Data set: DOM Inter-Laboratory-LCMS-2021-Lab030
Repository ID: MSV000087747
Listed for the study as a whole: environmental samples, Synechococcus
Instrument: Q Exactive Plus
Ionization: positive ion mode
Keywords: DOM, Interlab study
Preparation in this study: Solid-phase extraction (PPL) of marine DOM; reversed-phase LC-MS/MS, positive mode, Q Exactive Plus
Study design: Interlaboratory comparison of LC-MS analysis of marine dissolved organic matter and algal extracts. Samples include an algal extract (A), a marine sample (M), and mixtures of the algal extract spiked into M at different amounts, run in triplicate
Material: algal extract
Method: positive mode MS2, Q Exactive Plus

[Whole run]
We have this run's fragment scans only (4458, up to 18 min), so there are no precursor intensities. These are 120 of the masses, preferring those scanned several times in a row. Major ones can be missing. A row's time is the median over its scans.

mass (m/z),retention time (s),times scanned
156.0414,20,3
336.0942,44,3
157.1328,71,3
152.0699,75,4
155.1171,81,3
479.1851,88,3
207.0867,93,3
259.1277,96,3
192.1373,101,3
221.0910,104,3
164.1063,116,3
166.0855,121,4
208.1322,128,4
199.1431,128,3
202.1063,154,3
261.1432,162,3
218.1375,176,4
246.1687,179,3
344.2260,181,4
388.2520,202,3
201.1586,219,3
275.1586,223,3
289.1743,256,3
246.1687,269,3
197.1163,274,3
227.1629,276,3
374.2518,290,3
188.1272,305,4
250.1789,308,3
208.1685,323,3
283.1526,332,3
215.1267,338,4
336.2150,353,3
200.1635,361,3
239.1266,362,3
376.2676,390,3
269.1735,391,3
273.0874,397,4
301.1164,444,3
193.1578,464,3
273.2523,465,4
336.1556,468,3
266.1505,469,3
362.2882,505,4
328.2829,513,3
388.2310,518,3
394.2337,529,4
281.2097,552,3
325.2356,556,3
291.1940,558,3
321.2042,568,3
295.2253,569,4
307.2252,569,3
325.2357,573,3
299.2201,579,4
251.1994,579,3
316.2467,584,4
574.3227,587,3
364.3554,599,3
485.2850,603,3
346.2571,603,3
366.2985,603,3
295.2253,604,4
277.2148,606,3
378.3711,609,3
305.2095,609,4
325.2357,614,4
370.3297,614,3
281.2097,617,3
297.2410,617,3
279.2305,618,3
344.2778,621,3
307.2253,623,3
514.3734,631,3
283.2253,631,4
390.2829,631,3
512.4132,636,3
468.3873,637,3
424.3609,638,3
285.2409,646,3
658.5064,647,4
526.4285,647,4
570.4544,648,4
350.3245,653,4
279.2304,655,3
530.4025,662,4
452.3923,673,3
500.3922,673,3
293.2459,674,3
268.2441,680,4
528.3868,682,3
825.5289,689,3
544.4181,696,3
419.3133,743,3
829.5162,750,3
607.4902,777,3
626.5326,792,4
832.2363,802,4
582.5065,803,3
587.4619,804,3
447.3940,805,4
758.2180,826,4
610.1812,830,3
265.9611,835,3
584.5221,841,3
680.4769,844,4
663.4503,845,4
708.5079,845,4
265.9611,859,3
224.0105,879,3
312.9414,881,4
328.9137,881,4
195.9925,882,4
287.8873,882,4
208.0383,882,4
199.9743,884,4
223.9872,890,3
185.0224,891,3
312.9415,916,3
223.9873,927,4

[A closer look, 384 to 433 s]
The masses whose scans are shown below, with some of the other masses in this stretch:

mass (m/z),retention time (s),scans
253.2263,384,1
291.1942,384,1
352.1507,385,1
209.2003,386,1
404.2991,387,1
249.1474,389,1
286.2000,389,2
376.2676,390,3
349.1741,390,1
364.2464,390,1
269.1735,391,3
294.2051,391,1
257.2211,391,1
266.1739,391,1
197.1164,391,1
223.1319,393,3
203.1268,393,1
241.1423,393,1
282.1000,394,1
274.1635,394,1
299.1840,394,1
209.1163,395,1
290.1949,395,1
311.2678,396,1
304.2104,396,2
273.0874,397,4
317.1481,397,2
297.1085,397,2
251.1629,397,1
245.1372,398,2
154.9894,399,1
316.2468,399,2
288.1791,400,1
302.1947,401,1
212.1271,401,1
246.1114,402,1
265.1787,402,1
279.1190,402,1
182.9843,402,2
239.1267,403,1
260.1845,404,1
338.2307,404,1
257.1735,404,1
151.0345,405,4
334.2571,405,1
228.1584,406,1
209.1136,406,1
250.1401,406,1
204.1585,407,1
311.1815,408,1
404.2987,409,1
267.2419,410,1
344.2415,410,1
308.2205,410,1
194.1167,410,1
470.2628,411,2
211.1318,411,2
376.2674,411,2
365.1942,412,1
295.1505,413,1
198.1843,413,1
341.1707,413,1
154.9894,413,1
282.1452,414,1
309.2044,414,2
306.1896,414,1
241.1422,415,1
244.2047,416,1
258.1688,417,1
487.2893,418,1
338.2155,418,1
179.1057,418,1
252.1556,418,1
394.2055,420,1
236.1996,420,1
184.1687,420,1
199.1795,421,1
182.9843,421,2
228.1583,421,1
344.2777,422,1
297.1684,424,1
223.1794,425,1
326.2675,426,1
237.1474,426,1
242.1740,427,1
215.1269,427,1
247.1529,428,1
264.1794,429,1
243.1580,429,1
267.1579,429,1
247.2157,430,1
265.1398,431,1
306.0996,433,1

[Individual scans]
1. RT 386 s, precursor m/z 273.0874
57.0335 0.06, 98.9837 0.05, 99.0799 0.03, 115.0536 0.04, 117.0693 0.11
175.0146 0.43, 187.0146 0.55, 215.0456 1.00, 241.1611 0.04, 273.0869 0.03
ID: Tentative composition C12H18O5P+.
Peaks:
  57.0335 = C3H5O+
  98.9837 = H4O4P+
  117.0693 = C9H9+
  175.0146 = C6H8O4P+ (C6H10O lost)
  187.0146 = C7H8O4P+ (C5H10O lost)
  215.0456 = C9H12O4P+ (C3H6O lost)
  273.0869 = precursor

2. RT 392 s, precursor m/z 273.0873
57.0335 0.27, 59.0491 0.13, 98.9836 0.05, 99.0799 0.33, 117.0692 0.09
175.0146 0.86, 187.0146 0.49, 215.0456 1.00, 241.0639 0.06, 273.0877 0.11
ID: Tentative composition C12H18O5P+. This scan alone may not settle the call.
Peaks:
  57.0335 = C3H5O+
  59.0491 = C3H7O+
  98.9836 = H4O4P+
  99.0799 = C6H11O+
  117.0692 = C9H9+
  175.0146 = C6H8O4P+ (C6H10O lost)
  187.0146 = C7H8O4P+ (C5H10O lost)
  215.0456 = C9H12O4P+ (C3H6O lost)
  273.0877 = precursor

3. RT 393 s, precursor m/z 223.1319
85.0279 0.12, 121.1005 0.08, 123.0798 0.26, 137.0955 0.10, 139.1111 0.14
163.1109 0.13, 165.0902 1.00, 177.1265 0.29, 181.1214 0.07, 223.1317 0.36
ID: Composition C13H19O3+; not identified further.
Peaks:
  85.0279 = C4H5O2+
  121.1005 = C9H13+
  123.0798 = C8H11O+
  137.0955 = C9H13O+ (C4H6O2 lost)
  139.1111 = C9H15O+ (C4H4O2 lost)
  163.1109 = C11H15O+ (C2H4O2 lost)
  165.0902 = C10H13O2+ (C3H6O lost)
  177.1265 = C12H17O+ (CH2O2 lost)
  181.1214 = C11H17O2+ (C2H2O lost)
  223.1317 = precursor

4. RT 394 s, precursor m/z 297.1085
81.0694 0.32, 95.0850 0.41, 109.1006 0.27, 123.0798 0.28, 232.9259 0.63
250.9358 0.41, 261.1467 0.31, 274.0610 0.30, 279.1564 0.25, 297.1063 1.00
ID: Small ions: 123.0798 C8H11O+, 109.1006 C8H13+, 95.0850 C7H11+, 81.0694 C6H9+. No confident formula. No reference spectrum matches.

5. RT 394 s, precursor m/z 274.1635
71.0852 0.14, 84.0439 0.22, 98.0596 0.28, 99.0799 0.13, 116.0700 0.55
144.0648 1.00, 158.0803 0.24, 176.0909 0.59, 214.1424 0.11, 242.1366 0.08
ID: [M+H]+ of C13H23NO5; probably Glu-C8:0, CCCCCCCC(=O)NC(CCC(=O)O)C(=O)O or a near isomer.
Peaks:
  71.0852 = C5H11+
  84.0439 = C4H6NO+
  98.0596 = C5H8NO+
  99.0799 = C6H11O+
  116.0700 = C5H10NO2+
  144.0648 = C6H10NO3+
  158.0803 = C7H12NO3+
  176.0909 = C7H14NO4+ (C6H10O lost)
  214.1424 = C11H20NO3+ (C2H4O2 lost)
  242.1366 = C12H20NO4+ (CH4O lost)

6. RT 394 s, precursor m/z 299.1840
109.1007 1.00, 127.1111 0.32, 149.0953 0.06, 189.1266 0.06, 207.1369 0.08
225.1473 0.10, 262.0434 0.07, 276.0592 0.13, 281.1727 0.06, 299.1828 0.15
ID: Composition C16H27O5+; not identified further. This scan alone may not settle the call.
Peaks:
  109.1007 = C8H13+
  127.1111 = C8H15O+
  149.0953 = C10H13O+
  189.1266 = C13H17O+
  207.1369 = C13H19O2+ (C3H8O3 lost)
  225.1473 = C13H21O3+ (C3H6O2 lost)
  281.1727 = C16H25O4+ (H2O lost)
  299.1828 = precursor

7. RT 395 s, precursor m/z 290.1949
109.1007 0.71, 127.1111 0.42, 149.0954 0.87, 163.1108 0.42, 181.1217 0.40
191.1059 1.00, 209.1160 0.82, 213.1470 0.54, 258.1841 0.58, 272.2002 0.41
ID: Ion C14H28NO5+, likely [M+NH4]+ of C14H24O5; structure open.
Peaks:
  109.1007 = C8H13+
  127.1111 = C8H15O+
  149.0954 = C10H13O+
  163.1108 = C11H15O+
  181.1217 = C11H17O2+
  191.1059 = C12H15O2+
  209.1160 = C12H17O3+
  213.1470 = C12H21O3+ (C2H7NO2 lost)

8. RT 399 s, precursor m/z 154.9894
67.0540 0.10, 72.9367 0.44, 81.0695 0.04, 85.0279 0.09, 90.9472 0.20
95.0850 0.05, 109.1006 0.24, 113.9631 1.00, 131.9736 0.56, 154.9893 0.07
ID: Likely inorganic or metal-containing ion.

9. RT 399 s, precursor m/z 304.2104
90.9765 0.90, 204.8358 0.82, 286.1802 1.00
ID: Tentative composition C15H30NO5+. Another ion of the same compound would help confirm this.

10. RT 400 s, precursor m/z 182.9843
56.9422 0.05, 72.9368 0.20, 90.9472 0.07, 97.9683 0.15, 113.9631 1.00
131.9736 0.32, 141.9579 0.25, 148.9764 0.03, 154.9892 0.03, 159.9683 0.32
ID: Likely inorganic or metal-containing ion.

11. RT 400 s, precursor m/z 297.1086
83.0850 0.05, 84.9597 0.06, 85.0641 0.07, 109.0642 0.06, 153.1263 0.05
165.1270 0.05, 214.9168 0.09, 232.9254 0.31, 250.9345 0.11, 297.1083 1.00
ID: Tentative composition C13H22KO5+. Another ion of the same compound would help confirm this.

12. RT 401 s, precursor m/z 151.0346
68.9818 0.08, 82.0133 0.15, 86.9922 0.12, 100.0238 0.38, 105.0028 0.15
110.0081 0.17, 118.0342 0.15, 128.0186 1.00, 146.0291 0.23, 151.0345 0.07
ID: Likely magnesium adduct ion: MgC5H7N2O2+.

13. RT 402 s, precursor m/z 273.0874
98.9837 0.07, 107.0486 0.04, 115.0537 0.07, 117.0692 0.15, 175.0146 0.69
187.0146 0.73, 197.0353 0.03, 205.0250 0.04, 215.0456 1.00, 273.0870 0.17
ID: Tentative composition C12H18O5P+.
Peaks:
  98.9837 = H4O4P+
  115.0537 = C9H7+
  117.0692 = C9H9+
  175.0146 = C6H8O4P+ (C6H10O lost)
  187.0146 = C7H8O4P+ (C5H10O lost)
  215.0456 = C9H12O4P+ (C3H6O lost)
  273.0870 = precursor

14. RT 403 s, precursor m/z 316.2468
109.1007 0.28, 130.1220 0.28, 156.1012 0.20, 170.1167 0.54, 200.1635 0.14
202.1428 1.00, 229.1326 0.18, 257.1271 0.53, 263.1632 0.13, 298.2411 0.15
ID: Tentative composition C17H34NO4+.
Peaks:
  109.1007 = C8H13+
  130.1220 = C7H16NO+
  156.1012 = C8H14NO2+
  170.1167 = C9H16NO2+
  200.1635 = C11H22NO2+
  202.1428 = C10H20NO3+

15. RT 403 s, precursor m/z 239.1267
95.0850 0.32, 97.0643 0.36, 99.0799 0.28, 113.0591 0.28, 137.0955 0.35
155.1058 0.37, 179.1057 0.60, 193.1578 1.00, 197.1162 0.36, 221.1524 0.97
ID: Tentative composition C13H19O4+.
Peaks:
  95.0850 = C7H11+
  97.0643 = C6H9O+
  99.0799 = C6H11O+
  113.0591 = C6H9O2+
  137.0955 = C9H13O+
  155.1058 = C9H15O2+ (C4H4O2 lost)
  179.1057 = C11H15O2+ (C2H4O2 lost)
  197.1162 = C11H17O3+ (C2H2O lost)

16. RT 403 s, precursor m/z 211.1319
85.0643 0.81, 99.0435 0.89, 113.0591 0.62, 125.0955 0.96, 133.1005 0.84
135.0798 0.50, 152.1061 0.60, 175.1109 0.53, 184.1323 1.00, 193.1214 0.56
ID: Mass differences fit H2O to 193.1214, 2 H2O to 175.1109. Small ions: 152.1061 C9H14NO+, 135.0798 C9H11O+, 133.1005 C10H13+, 125.0955 C8H13O+, 113.0591 C6H9O2+, 99.0435 C5H7O2+, 85.0643 C5H9O+. No confident formula. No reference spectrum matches.

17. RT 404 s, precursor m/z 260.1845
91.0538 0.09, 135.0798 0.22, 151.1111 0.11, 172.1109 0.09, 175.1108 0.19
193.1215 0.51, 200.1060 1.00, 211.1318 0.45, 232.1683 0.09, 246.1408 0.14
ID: Ion C13H26NO4+, likely [M+NH4]+ of C13H22O4; structure open.
Peaks:
  91.0538 = C7H7+
  135.0798 = C9H11O+
  151.1111 = C10H15O+
  172.1109 = C12H14N+
  175.1108 = C12H15O+
  193.1215 = C12H17O2+
  211.1318 = C12H19O3+

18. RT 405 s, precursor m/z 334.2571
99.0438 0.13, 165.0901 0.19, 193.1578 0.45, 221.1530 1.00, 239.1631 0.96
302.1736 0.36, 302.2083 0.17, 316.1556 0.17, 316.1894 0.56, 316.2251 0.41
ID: Tentative composition C17H36NO5+. Another ion of the same compound would help confirm this.
Peaks:
  99.0438 = C5H7O2+
  165.0901 = C10H13O2+
  221.1530 = C14H21O2+
  239.1631 = C14H23O3+

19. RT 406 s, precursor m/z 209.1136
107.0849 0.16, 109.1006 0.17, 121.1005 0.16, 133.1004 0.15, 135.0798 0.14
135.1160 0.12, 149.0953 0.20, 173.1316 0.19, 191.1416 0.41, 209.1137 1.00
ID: Ion C10H18NaO3+, likely [M+Na]+ of C10H18O3; structure open.
Peaks:
  107.0849 = C8H11+
  109.1006 = C8H13+
  121.1005 = C9H13+
  133.1004 = C10H13+
  135.0798 = C9H11O+
  135.1160 = C10H15+
  149.0953 = C10H13O+
  209.1137 = precursor

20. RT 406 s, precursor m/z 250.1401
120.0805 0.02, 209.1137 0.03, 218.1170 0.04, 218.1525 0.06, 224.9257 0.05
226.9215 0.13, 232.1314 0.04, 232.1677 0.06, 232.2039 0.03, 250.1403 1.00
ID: Tentative composition C12H21NNaO3+. Another ion of the same compound would help confirm this.

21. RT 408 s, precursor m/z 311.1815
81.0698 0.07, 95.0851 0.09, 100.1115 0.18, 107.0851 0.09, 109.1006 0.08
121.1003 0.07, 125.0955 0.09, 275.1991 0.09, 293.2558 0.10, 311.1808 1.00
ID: Ion C15H28NaO5+, likely [M+Na]+ of C15H28O5; structure open. Another ion of the same compound would help confirm this.
Peaks:
  81.0698 = C6H9+
  95.0851 = C7H11+
  107.0851 = C8H11+
  109.1006 = C8H13+
  121.1003 = C9H13+
  125.0955 = C8H13O+
  311.1808 = precursor

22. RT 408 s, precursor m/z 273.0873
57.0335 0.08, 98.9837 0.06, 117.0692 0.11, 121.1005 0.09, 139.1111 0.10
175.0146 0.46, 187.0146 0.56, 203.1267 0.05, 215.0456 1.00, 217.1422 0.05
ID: Tentative composition C12H18O5P+.
Peaks:
  57.0335 = C3H5O+
  98.9837 = H4O4P+
  117.0692 = C9H9+
  121.1005 = C9H13+
  139.1111 = C9H15O+
  175.0146 = C6H8O4P+ (C6H10O lost)
  187.0146 = C7H8O4P+ (C5H10O lost)
  215.0456 = C9H12O4P+ (C3H6O lost)

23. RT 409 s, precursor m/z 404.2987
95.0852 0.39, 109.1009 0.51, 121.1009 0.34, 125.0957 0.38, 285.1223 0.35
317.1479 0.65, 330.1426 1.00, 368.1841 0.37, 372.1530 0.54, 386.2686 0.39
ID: Small ions: 125.0957 C8H13O+, 121.1009 C9H13+, 109.1009 C8H13+, 95.0852 C7H11+. No confident formula. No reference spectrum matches.

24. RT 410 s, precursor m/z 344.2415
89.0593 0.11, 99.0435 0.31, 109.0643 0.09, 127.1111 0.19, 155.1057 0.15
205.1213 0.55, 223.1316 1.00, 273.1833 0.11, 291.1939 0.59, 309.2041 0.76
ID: Ion C18H34NO5+, likely [M+NH4]+ of C18H30O5; structure open.
Peaks:
  99.0435 = C5H7O2+
  109.0643 = C7H9O+
  127.1111 = C8H15O+
  155.1057 = C9H15O2+
  273.1833 = C18H25O2+
  291.1939 = C18H27O3+ (2 H2O + NH3 lost)
  309.2041 = C18H29O4+ (H2O + NH3 lost)

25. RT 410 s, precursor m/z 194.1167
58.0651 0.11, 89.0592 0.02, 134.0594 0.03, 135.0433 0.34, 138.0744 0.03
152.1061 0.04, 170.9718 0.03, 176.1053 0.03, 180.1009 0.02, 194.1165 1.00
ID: Ion C11H16NO2+, likely [M+H]+ of C11H15NO2; structure open.
Peaks:
  58.0651 = C3H8N+
  134.0594 = C8H8NO+ (C3H8O lost)
  135.0433 = C8H7O2+ (C3H9N lost)
  152.1061 = C9H14NO+ (C2H2O lost)
  176.1053 = C11H14NO+ (H2O lost)
  180.1009 = C10H14NO2+ (CH2 lost)
  194.1165 = precursor

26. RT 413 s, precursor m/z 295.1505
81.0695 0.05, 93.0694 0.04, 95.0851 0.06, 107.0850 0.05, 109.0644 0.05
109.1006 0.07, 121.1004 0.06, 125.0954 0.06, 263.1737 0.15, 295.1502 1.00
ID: Composition C14H24NaO5+; not identified further. Another ion of the same compound would help confirm this.
Peaks:
  81.0695 = C6H9+
  93.0694 = C7H9+
  95.0851 = C7H11+
  107.0850 = C8H11+
  109.0644 = C7H9O+
  109.1006 = C8H13+
  121.1004 = C9H13+
  125.0954 = C8H13O+
  295.1502 = precursor

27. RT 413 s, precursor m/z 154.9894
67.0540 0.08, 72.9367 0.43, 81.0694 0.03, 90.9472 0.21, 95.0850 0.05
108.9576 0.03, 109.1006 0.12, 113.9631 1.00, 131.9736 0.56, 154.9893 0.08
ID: Likely inorganic or metal-containing ion.

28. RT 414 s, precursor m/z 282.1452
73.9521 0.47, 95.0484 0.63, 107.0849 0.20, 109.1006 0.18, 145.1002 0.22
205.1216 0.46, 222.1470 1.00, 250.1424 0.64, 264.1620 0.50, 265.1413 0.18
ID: Small ions: 145.1002 C11H13+, 109.1006 C8H13+, 107.0849 C8H11+, 95.0484 C6H7O+. No confident formula. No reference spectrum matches.

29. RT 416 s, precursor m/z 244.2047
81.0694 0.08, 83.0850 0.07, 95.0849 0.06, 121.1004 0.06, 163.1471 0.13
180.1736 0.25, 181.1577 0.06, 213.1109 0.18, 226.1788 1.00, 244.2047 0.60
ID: Small ions: 163.1471 C12H19+, 121.1004 C9H13+, 95.0849 C7H11+, 83.0850 C6H11+, 81.0694 C6H9+. No confident formula. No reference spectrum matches.

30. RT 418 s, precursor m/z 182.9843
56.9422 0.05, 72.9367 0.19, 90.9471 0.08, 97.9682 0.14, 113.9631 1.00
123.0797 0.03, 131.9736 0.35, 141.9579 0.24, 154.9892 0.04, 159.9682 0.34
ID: Likely inorganic or metal-containing ion.

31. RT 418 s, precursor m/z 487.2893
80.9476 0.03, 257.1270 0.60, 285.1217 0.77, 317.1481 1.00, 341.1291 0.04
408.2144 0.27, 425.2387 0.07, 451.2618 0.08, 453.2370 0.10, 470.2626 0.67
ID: Tentative composition C26H39N4O5+.
Peaks:
  257.1270 = C15H17N2O2+
  285.1217 = C16H17N2O3+
  317.1481 = C17H21N2O4+
  408.2144 = C25H30NO4+
  470.2626 = C26H36N3O5+ (NH3 lost)

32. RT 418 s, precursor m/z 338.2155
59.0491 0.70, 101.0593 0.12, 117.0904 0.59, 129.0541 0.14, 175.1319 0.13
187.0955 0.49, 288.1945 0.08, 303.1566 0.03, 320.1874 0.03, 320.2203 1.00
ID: Small ions: 129.0541 C6H9O3+, 117.0904 C6H13O2+, 101.0593 C5H9O2+, 59.0491 C3H7O+. No confident formula. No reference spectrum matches.

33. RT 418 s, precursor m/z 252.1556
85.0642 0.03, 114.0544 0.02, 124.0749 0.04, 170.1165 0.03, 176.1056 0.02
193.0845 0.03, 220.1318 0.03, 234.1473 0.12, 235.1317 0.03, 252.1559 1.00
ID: Tentative composition C12H23NNaO3+.

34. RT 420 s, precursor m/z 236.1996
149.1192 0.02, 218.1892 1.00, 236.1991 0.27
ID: Ion C15H26NO+, likely [M+H]+ of C15H25NO; structure open.
Peaks:
  218.1892 = C15H24N+ (H2O lost)
  236.1991 = precursor

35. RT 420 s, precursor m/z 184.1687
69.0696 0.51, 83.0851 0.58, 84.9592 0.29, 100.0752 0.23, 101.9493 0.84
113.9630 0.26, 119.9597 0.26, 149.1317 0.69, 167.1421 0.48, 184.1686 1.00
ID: Composition C11H22NO+; not identified further.
Peaks:
  69.0696 = C5H9+
  83.0851 = C6H11+
  100.0752 = C5H10NO+ (C6H12 lost)
  149.1317 = C11H17+ (H2O + NH3 lost)
  167.1421 = C11H19O+ (NH3 lost)
  184.1686 = precursor
Ranked candidates for C11H23NO2 [M+H-H2O]+:
  3-hydroxyundecanamide, CCCCCCCCC(O)CC(N)=O: 0.23
  not listed: 0.77

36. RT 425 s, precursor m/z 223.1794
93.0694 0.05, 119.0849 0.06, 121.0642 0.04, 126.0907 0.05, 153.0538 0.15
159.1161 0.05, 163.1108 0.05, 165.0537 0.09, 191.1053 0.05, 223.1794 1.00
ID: Small ions: 163.1108 C11H15O+, 126.0907 C7H12NO+, 121.0642 C8H9O+, 119.0849 C9H11+, 93.0694 C7H9+. No confident formula. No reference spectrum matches.

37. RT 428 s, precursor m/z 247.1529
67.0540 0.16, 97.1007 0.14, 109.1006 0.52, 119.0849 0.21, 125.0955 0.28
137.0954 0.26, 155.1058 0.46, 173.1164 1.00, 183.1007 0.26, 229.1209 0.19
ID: [M+H]+ of C12H22O5; a weak lead is dimethyl 2-hydroxydecanedioate, COC(=O)CCCCCCCC(O)C(=O)OC or something close to it.
Peaks:
  67.0540 = C5H7+
  97.1007 = C7H13+
  109.1006 = C8H13+
  119.0849 = C9H11+
  125.0955 = C8H13O+
  137.0954 = C9H13O+
  155.1058 = C9H15O2+ (C3H8O3 lost)
  173.1164 = C9H17O3+ (C3H6O2 lost)
  183.1007 = C10H15O3+
Ranked candidates for C12H22O5 [M+H]+:
  dimethyl 2-hydroxydecanedioate, COC(=O)CCCCCCCC(O)C(=O)OC: 0.35
  not listed: 0.65

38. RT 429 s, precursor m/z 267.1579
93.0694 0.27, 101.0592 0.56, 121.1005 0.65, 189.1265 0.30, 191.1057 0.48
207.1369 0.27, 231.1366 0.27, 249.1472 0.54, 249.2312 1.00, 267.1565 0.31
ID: Composition C15H23O4+; not identified further.
Peaks:
  93.0694 = C7H9+
  101.0592 = C5H9O2+
  121.1005 = C9H13+
  189.1265 = C13H17O+ (C2H6O3 lost)
  191.1057 = C12H15O2+ (C3H8O2 lost)
  207.1369 = C13H19O2+ (C2H4O2 lost)
  231.1366 = C15H19O2+ (2 H2O lost)
  249.1472 = C15H21O3+ (H2O lost)
  267.1565 = precursor

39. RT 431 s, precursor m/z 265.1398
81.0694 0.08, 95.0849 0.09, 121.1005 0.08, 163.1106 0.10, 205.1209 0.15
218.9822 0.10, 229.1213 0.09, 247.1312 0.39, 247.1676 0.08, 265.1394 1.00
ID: Ion C13H22NaO4+, likely [M+Na]+ of C13H22O4; structure open. Another ion of the same compound would help confirm this.
Peaks:
  81.0694 = C6H9+
  95.0849 = C7H11+
  121.1005 = C9H13+
  163.1106 = C11H15O+
  205.1209 = C13H17O2+
  265.1394 = precursor

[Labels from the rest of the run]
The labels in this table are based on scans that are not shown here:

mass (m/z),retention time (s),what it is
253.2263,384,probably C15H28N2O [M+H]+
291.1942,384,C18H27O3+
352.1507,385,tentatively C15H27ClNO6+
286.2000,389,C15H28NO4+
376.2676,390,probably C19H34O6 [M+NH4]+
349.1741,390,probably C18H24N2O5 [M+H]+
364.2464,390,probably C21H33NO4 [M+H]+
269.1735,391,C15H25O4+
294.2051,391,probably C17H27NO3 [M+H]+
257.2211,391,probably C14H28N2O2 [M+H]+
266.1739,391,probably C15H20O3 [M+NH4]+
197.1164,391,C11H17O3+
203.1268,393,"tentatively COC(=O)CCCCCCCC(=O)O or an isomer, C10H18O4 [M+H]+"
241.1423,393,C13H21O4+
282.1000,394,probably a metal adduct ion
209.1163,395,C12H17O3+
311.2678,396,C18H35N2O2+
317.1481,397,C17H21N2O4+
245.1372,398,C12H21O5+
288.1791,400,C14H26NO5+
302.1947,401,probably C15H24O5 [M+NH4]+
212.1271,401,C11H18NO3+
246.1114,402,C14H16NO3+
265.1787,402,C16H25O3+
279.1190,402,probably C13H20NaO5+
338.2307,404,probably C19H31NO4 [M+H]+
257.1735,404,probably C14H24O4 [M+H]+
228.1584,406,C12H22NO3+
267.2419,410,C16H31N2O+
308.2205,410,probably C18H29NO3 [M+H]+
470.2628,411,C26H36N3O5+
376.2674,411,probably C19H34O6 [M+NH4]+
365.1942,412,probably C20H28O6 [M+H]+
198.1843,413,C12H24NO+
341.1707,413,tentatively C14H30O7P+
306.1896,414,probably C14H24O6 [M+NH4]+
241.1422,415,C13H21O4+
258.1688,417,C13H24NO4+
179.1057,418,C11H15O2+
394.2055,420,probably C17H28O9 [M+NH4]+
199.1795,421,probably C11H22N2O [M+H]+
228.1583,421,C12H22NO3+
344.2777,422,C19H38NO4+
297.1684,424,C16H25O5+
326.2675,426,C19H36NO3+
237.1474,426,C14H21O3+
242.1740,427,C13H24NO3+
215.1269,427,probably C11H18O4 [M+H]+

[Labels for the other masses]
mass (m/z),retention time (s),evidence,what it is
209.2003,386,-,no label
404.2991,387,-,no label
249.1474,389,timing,probably [M+H]+ of the molecule that gives 266.1739 (C15H20O3)
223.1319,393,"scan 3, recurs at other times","C13H19O3+ (perhaps background, or a peak's tail)"
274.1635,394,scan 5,"likely Glu-C8:0 or an isomer, C13H23NO5 [M+H]+"
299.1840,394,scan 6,probably C16H27O5+
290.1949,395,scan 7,probably C14H24O5 [M+NH4]+
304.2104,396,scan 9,tentatively C15H30NO5+
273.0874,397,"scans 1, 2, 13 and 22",tentatively C12H18O5P+
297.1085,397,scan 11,tentatively C13H22KO5+
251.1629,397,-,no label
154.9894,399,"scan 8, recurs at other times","probably an inorganic or metal-containing ion (perhaps background, or a peak's tail)"
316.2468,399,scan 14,tentatively C17H34NO4+
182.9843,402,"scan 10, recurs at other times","probably an inorganic or metal-containing ion (perhaps background, or a peak's tail)"
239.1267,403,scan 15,tentatively C13H19O4+
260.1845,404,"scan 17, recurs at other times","probably C13H22O4 [M+NH4]+ (perhaps background, or a peak's tail)"
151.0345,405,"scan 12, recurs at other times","probably a magnesium adduct ion (perhaps background, or a peak's tail)"
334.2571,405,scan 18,tentatively C17H36NO5+
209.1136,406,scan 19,probably C10H18O3 [M+Na]+
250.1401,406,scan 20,tentatively C12H21NNaO3+
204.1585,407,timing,probably [M+NH4]+ of the molecule that gives 209.1136 (C10H18O3)
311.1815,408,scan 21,probably C15H28O5 [M+Na]+
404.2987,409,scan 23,no label
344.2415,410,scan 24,probably C18H30O5 [M+NH4]+
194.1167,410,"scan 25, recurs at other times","probably C11H15NO2 [M+H]+ (perhaps background, or a peak's tail)"
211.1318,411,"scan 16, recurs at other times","no label (perhaps background, or a peak's tail)"
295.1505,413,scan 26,probably C14H24NaO5+
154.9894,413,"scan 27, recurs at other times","probably an inorganic or metal-containing ion (perhaps background, or a peak's tail)"
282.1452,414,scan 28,no label
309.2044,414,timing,probably [M+H-H2O]+ of the molecule that gives 344.2415 (C18H30O5)
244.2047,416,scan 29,no label
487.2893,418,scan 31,tentatively C26H39N4O5+
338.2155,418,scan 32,no label
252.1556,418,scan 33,tentatively C12H23NNaO3+
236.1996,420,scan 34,probably C15H25NO [M+H]+
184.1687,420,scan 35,C11H22NO+
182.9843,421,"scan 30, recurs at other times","probably an inorganic or metal-containing ion (perhaps background, or a peak's tail)"
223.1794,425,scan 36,no label
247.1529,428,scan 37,"tentatively dimethyl 2-hydroxydecanedioate or an isomer, C12H22O5 [M+H]+"
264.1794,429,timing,probably [M+NH4]+ of the molecule that gives 247.1529 (tentatively dimethyl 2-hydroxydecanedioate or an isomer)
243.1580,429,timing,probably [M+H]+ of the molecule that gives 265.1398 (C13H22O4)
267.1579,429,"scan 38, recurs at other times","C15H23O4+ (perhaps background, or a peak's tail)"
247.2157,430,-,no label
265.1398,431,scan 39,probably C13H22O4 [M+Na]+
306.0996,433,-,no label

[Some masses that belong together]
- At 391 s, 2 masses probably come from one molecule, C15H20O3: 266.1739 [M+NH4]+ and 249.1474 [M+H]+.
- At 406 s, 2 masses probably come from one molecule, C10H18O3: 209.1136 [M+Na]+ and 204.1585 [M+NH4]+.
- At 410 s, 2 masses probably come from one molecule, C18H30O5: 344.2415 [M+NH4]+ and 309.2044 [M+H-H2O]+.
- At 428 s, 2 masses probably come from one molecule, tentatively dimethyl 2-hydroxydecanedioate or an isomer (C12H22O5): 247.1529 [M+H]+ and 264.1794 [M+NH4]+.
- At 431 s, 2 masses probably come from one molecule, C13H22O4: 265.1398 [M+Na]+ and 243.1580 [M+H]+.